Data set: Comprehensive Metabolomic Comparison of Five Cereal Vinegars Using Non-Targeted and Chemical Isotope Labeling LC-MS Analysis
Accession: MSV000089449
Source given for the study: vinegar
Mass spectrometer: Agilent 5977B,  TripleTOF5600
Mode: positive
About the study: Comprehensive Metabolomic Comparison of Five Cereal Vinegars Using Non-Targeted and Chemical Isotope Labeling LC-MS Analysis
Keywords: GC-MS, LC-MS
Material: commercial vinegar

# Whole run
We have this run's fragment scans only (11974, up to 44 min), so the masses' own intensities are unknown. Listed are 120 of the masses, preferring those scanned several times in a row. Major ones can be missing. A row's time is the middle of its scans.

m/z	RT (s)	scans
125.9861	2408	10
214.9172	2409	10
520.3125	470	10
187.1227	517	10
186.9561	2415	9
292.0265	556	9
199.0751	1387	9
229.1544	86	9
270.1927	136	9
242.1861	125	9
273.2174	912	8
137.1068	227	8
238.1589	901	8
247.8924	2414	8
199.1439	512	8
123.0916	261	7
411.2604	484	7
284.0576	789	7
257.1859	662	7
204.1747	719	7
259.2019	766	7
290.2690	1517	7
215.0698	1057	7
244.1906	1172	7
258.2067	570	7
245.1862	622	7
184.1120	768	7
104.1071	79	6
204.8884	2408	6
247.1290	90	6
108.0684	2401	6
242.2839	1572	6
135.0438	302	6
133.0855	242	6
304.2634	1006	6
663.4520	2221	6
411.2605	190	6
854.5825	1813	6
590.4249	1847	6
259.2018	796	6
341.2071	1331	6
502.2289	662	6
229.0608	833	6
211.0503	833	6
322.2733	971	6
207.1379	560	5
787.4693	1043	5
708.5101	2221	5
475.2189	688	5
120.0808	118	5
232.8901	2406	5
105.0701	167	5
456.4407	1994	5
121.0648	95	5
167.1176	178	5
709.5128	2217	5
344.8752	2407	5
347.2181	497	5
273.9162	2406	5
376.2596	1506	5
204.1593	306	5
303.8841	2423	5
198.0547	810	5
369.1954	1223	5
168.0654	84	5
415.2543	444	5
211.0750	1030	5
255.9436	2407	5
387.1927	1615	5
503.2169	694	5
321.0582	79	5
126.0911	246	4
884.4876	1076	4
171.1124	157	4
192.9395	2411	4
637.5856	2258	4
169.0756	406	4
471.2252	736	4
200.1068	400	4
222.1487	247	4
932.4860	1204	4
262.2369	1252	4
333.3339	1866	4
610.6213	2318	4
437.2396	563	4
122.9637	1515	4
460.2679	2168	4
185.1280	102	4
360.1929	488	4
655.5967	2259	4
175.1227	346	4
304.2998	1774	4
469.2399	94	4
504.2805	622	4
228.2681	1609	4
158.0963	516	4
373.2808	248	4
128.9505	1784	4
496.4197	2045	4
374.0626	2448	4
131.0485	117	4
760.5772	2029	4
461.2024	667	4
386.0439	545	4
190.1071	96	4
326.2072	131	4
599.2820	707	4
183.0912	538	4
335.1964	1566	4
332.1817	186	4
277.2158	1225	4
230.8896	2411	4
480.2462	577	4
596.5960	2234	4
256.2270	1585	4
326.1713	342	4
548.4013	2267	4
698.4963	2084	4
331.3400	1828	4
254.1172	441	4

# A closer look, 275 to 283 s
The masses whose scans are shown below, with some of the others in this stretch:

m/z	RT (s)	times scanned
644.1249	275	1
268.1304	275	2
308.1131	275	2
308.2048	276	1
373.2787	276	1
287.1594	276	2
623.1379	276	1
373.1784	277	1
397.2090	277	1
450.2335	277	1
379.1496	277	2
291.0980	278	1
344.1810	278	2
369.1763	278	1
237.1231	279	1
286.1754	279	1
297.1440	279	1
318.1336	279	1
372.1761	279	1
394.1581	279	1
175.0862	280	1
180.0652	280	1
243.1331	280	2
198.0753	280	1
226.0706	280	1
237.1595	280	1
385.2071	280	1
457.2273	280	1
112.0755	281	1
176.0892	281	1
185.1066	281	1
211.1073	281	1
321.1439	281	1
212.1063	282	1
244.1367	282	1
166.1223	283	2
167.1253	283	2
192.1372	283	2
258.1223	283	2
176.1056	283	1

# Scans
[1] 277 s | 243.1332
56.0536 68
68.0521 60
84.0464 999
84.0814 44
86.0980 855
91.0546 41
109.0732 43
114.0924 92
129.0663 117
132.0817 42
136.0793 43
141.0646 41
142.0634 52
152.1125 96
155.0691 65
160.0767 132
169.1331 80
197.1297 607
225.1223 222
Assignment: Precursor loses H2O to 225.1223. Fragments with one fitting formula: 114.0924 C6H12NO+.

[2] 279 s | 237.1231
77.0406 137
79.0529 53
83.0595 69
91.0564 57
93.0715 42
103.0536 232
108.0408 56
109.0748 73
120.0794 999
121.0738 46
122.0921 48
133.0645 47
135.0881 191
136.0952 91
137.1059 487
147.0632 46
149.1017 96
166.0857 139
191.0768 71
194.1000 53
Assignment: Ion formula probably C12H17N2O3+. This ion alone may not settle the call.

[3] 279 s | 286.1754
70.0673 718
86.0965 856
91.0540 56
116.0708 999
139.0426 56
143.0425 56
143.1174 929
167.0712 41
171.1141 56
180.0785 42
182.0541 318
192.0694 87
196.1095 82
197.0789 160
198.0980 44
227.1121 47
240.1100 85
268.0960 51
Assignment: Ion C13H24N3O4+, likely [M+H]+ of C13H23N3O4; structure open. (p = 0.96).
Annotated peaks:
- 86.0965: C5H12N+
- 91.0540: C7H7+
- 116.0708: C5H10NO2+
- 143.1174: C7H15N2O+
- 167.0712: C9H11O3+
- 171.1141: C8H15N2O2+
- 197.0789: C8H11N3O3+•
Chance of each structure for C13H23N3O4 [M+H]+:
- 0.46 Gly-Ile-Pro, CCC(C)C(NC(=O)CN)C(=O)N1CCCC1C(=O)O
- 0.04 Gly-Leu-Pro, CC(C)CC(NC(=O)CN)C(=O)N1CCCC1C(=O)O
- 0.50 something else

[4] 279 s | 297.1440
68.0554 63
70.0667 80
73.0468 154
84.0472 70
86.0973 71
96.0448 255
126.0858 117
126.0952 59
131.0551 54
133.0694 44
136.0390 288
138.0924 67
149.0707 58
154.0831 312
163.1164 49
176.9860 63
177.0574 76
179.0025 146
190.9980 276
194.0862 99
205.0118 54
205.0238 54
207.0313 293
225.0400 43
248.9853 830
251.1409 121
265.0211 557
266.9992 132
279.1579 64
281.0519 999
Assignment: Fragments with one fitting formula: 138.0924 C8H12NO+, 86.0973 C5H12N+.

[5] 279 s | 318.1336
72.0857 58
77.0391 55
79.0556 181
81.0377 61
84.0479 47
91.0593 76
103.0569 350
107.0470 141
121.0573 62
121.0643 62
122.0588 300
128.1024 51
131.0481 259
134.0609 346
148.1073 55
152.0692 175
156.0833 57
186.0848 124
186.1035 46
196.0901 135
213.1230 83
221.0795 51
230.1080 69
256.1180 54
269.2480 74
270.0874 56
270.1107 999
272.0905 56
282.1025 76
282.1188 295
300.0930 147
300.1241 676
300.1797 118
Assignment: Precursor loses H2O to 300.1241. Fragments with one fitting formula: 148.1073 C5H14N3O2+, 77.0391 C6H5+.

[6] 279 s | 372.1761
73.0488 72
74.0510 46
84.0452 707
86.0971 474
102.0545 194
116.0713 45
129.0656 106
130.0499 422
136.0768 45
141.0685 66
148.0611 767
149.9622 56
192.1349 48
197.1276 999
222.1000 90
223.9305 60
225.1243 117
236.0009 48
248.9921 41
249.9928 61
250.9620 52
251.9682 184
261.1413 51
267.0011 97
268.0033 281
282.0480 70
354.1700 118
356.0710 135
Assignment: Ion C16H26N3O7+, likely [M+H]+ of C16H25N3O7; structure open. (p = 0.89).
Annotated peaks:
- 84.0452: C4H6NO+
- 86.0971: C5H12N+
- 102.0545: C4H8NO2+
- 116.0713: C5H10NO2+
- 129.0656: C5H9N2O2+
- 130.0499: C5H8NO3+
- 136.0768: C8H10NO+
- 148.0611: C5H10NO4+
- 192.1349: C7H18N3O3+
- 197.1276: C10H17N2O2+
- 225.1243: C11H17N2O3+
Chance of each structure:
- 0.15 CC(C)CC(NC(=O)C1CCC(=O)N1)C(=O)NC(CCC(=O)O)C(=O)O as [M+H]+ (in silico)
- 0.10 Glu-Leu-Glu, CC(C)CC(NC(=O)C(N)CCC(=O)O)C(=O)NC(CCC(=O)O)C(=O)O as [M+H-H2O]+
- 0.75 something else

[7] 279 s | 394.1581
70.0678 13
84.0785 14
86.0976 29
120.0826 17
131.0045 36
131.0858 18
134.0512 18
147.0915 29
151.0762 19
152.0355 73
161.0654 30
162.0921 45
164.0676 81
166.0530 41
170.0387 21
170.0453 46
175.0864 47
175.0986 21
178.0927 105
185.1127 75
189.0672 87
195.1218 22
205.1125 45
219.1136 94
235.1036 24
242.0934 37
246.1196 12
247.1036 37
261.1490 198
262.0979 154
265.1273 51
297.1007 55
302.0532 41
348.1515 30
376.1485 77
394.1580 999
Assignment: Appears at about the same time as scan 6, and together they fit one molecule, C16H25N3O7, as [M+H]+ there and [M+Na]+ here. The ion is then C16H25N3NaO7+.
Annotated peaks:
- 86.0976: C5H12N+
- 131.0858: C10H11+
- 147.0915: C9H11N2+
- 151.0762: C9H11O2+
- 152.0355: C7H6NO3+
- 162.0921: C10H12NO+
- 166.0530: C11H6N2+•
- 170.0453: C7H8NO4+
- 175.0864: C10H11N2O+
- 175.0986: C11H13NO+•
- 242.0934: C13H12N3O2+
- 261.1490: C14H19N3O2+•
- 348.1515: C15H23N3NaO5+ loss of CH2O2
- 376.1485: C16H23N3NaO6+ loss of H2O
- 394.1580: precursor

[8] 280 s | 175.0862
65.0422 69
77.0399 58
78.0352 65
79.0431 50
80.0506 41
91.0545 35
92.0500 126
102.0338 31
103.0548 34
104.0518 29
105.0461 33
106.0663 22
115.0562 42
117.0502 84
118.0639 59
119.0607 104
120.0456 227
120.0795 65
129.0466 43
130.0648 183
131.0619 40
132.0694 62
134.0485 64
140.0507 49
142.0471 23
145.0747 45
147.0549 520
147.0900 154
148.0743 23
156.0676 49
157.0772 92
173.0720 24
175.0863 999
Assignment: Ion C10H11N2O+, likely [M+H]+ of C10H10N2O; structure open. (p = 0.97).
Annotated peaks:
- 80.0506: C5H6N+ loss of C5H5NO
- 91.0545: C7H7+ loss of C3H4N2O
- 92.0500: C6H6N+ loss of C4H5NO
- 102.0338: C7H4N+ loss of C3H7NO
- 103.0548: C8H7+ loss of C2H4N2O
- 106.0663: C7H8N+ loss of C3H3NO
- 119.0607: C7H7N2+ loss of C3H4O
- 120.0456: C7H6NO+ loss of C3H5N
- 130.0648: C9H8N+ loss of CH3NO
- 132.0694: C8H8N2+•
- 134.0485: C7H6N2O+•
- 140.0507: C10H6N+ loss of H2O + NH3
- 147.0549: C8H7N2O+ loss of C2H4
- 157.0772: C10H9N2+ loss of H2O
- 175.0863: precursor

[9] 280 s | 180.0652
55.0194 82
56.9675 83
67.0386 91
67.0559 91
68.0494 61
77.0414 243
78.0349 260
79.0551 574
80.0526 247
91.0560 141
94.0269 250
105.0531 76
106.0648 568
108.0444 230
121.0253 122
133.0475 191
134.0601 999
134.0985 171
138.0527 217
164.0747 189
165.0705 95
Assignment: Ion C9H10NO3+, likely [M+H]+ of C9H9NO3; structure open. (p = 0.88).
Annotated peaks:
- 68.0494: C4H6N+
- 78.0349: C5H4N+
- 79.0551: C6H7+
- 106.0648: C7H8N+ loss of C2H2O3
- 108.0444: C6H6NO+ loss of C3H4O2
- 134.0601: C8H8NO+ loss of CH2O2
Chance of each structure for C9H9NO3 [M+H]+:
- 0.15 O=C(O)CCC(=O)c1cccnc1
- 0.12 [CH-]=[NH+]C1=CC2OC2(C=CC(=O)O)C1
- 0.06 3-hydroxy-2,7-dimethylfuro[3,4-b]pyridin-5(7H)-one, Cc1nc2c(cc1O)C(=O)OC2C
- 0.67 something else

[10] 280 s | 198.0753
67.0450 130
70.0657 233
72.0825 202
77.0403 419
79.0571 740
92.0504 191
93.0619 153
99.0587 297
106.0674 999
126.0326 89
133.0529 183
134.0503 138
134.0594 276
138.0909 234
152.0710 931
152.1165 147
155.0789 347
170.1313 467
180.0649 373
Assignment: Ion formula probably C9H12NO4+. Some main peaks are unassigned, so the spectrum may be mixed.

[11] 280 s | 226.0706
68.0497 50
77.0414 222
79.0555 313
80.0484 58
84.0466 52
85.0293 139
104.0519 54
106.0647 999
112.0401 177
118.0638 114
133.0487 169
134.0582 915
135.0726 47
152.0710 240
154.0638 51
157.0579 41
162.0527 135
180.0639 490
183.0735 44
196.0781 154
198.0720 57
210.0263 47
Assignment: Ion C10H12NO5+, likely [M+H]+ of C10H11NO5; structure open.

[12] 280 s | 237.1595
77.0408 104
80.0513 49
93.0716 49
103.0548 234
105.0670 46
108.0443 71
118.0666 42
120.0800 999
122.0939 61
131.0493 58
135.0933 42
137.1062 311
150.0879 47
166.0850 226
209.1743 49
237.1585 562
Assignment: Ion formula probably C13H21N2O2+. This spectrum alone may not be enough to confirm it. (p = 0.81).
Annotated peaks:
- 103.0548: C8H7+
- 105.0670: C3H9N2O2+
- 108.0443: C6H6NO+
- 120.0800: C8H10N+
- 237.1585: precursor

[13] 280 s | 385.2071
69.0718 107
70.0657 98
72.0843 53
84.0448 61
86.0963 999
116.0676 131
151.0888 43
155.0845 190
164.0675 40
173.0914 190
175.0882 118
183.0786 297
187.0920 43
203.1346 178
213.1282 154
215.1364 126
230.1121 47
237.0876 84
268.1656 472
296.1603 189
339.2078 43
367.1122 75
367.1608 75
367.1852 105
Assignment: Ion formula probably C17H29N4O6+. This ion alone may not settle the call. (p = 0.74).
Annotated peaks:
- 70.0657: C4H8N+
- 84.0448: C4H6NO+
- 86.0963: C5H12N+
- 164.0675: C4H10N3O4+
- 173.0914: C7H13N2O3+
- 183.0786: C11H9N3+•
- 213.1282: C15H17O+
- 237.0876: C11H13N2O4+
- 268.1656: C13H22N3O3+
- 296.1603: C14H22N3O4+ loss of C3H7NO2

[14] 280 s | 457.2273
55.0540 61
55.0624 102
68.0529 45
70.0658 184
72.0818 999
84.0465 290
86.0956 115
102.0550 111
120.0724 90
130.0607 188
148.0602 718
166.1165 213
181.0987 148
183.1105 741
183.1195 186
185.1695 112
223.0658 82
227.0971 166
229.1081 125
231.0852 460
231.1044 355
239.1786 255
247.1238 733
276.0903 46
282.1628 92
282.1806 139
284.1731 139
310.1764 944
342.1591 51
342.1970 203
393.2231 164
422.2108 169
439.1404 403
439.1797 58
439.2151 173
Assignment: Fragments with one fitting formula: 102.0550 C4H8NO2+, 86.0956 C5H12N+, 72.0818 C4H10N+, 70.0658 C4H8N+, 55.0540 C4H7+. Commonly read as 70.0658 (proline immonium), though other structures fit.

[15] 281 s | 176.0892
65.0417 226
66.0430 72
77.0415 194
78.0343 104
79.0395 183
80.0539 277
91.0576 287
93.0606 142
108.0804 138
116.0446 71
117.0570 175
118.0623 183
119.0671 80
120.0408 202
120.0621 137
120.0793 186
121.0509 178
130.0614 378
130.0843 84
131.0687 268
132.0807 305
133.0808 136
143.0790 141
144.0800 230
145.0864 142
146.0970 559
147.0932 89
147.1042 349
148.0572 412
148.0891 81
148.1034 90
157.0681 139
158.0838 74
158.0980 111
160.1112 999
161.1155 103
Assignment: Ion formula probably C10H11N2O+. What was isolated is the M+1 isotope of that ion.

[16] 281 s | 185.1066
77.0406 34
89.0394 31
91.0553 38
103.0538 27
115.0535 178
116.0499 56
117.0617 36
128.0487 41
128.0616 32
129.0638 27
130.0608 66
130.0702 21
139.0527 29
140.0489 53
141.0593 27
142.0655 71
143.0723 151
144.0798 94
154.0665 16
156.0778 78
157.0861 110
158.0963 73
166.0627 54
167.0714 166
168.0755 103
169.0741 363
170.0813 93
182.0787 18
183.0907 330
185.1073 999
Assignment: Precursor loses HCN to 158.0963, C2H7N to 140.0489. Fragments with one fitting formula: 158.0963 C11H12N+, 142.0655 C10H8N+, 116.0499 C8H6N+, 103.0538 C8H7+, 91.0553 C7H7+, 89.0394 C7H5+.

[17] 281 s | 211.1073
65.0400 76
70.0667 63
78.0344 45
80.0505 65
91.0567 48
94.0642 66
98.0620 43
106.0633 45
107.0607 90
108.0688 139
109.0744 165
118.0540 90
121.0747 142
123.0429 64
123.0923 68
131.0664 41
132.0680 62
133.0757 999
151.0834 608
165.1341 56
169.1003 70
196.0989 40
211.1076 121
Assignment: Ion formula probably C10H15N2O3+. This spectrum alone may not be enough to confirm it. (p = 0.69).
Annotated peaks:
- 78.0344: C5H4N+
- 80.0505: C5H6N+
- 94.0642: C6H8N+
- 107.0607: C6H7N2+
- 108.0688: C6H8N2+•
- 123.0923: C7H11N2+ loss of C3H4O3
- 133.0757: C8H9N2+ loss of C2H6O3
- 211.1076: precursor

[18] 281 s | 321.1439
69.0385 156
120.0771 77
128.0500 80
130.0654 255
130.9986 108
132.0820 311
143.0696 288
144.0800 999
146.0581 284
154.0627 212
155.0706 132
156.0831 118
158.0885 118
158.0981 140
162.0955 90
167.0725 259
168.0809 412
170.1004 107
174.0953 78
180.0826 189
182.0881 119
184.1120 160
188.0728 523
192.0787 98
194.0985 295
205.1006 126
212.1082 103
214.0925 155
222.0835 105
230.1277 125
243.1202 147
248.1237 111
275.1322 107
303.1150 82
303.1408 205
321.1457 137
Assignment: Ion C16H21N2O5+, likely [M+H]+ of C16H20N2O5; structure open. (p = 0.92).
Annotated peaks:
- 128.0500: C9H6N+
- 130.0654: C9H8N+
- 130.9986: C4H3O5+
- 132.0820: C9H10N+
- 143.0696: C7H11O3+
- 144.0800: C10H10N+
- 154.0627: C8H10O3+•
- 155.0706: C8H11O3+
- 167.0725: C12H9N+•
- 168.0809: C12H10N+
- 184.1120: C13H14N+
- 212.1082: C14H14NO+
- 321.1457: precursor

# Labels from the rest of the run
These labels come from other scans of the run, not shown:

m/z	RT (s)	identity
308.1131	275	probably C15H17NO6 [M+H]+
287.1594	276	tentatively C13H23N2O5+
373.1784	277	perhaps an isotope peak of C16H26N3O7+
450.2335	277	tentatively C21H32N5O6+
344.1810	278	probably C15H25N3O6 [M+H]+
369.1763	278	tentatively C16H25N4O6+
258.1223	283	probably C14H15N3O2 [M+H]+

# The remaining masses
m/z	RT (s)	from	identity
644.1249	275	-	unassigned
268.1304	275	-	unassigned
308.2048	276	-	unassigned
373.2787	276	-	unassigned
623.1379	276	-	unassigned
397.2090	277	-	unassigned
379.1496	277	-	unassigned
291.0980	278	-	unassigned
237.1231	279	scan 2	tentatively C12H17N2O3+
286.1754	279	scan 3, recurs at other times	probably C13H23N3O4 [M+H]+ (perhaps background, or a peak's tail)
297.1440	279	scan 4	unassigned
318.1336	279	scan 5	unassigned
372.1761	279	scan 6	probably C16H25N3O7 [M+H]+
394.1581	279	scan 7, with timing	probably [M+Na]+ of the molecule that gives 372.1761 (C16H25N3O7)
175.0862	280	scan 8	probably C10H10N2O [M+H]+
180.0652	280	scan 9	probably C9H9NO3 [M+H]+
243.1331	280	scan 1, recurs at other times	unassigned (perhaps background, or a peak's tail)
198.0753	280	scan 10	tentatively C9H12NO4+ (the spectrum may be mixed)
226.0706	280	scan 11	probably C10H11NO5 [M+H]+
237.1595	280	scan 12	tentatively C13H21N2O2+
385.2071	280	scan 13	tentatively C17H29N4O6+
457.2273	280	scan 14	unassigned
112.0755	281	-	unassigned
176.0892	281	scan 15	perhaps an isotope peak of C10H11N2O+
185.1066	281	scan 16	unassigned
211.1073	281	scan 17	tentatively C10H15N2O3+
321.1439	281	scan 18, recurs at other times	probably C16H20N2O5 [M+H]+ (perhaps background, or a peak's tail)
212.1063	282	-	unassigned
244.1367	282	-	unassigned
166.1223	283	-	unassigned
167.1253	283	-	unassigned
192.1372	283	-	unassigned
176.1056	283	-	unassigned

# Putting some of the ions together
- At 279 s, 2 masses probably come from one molecule, C16H25N3O7: 372.1761 [M+H]+ and 394.1581 [M+Na]+.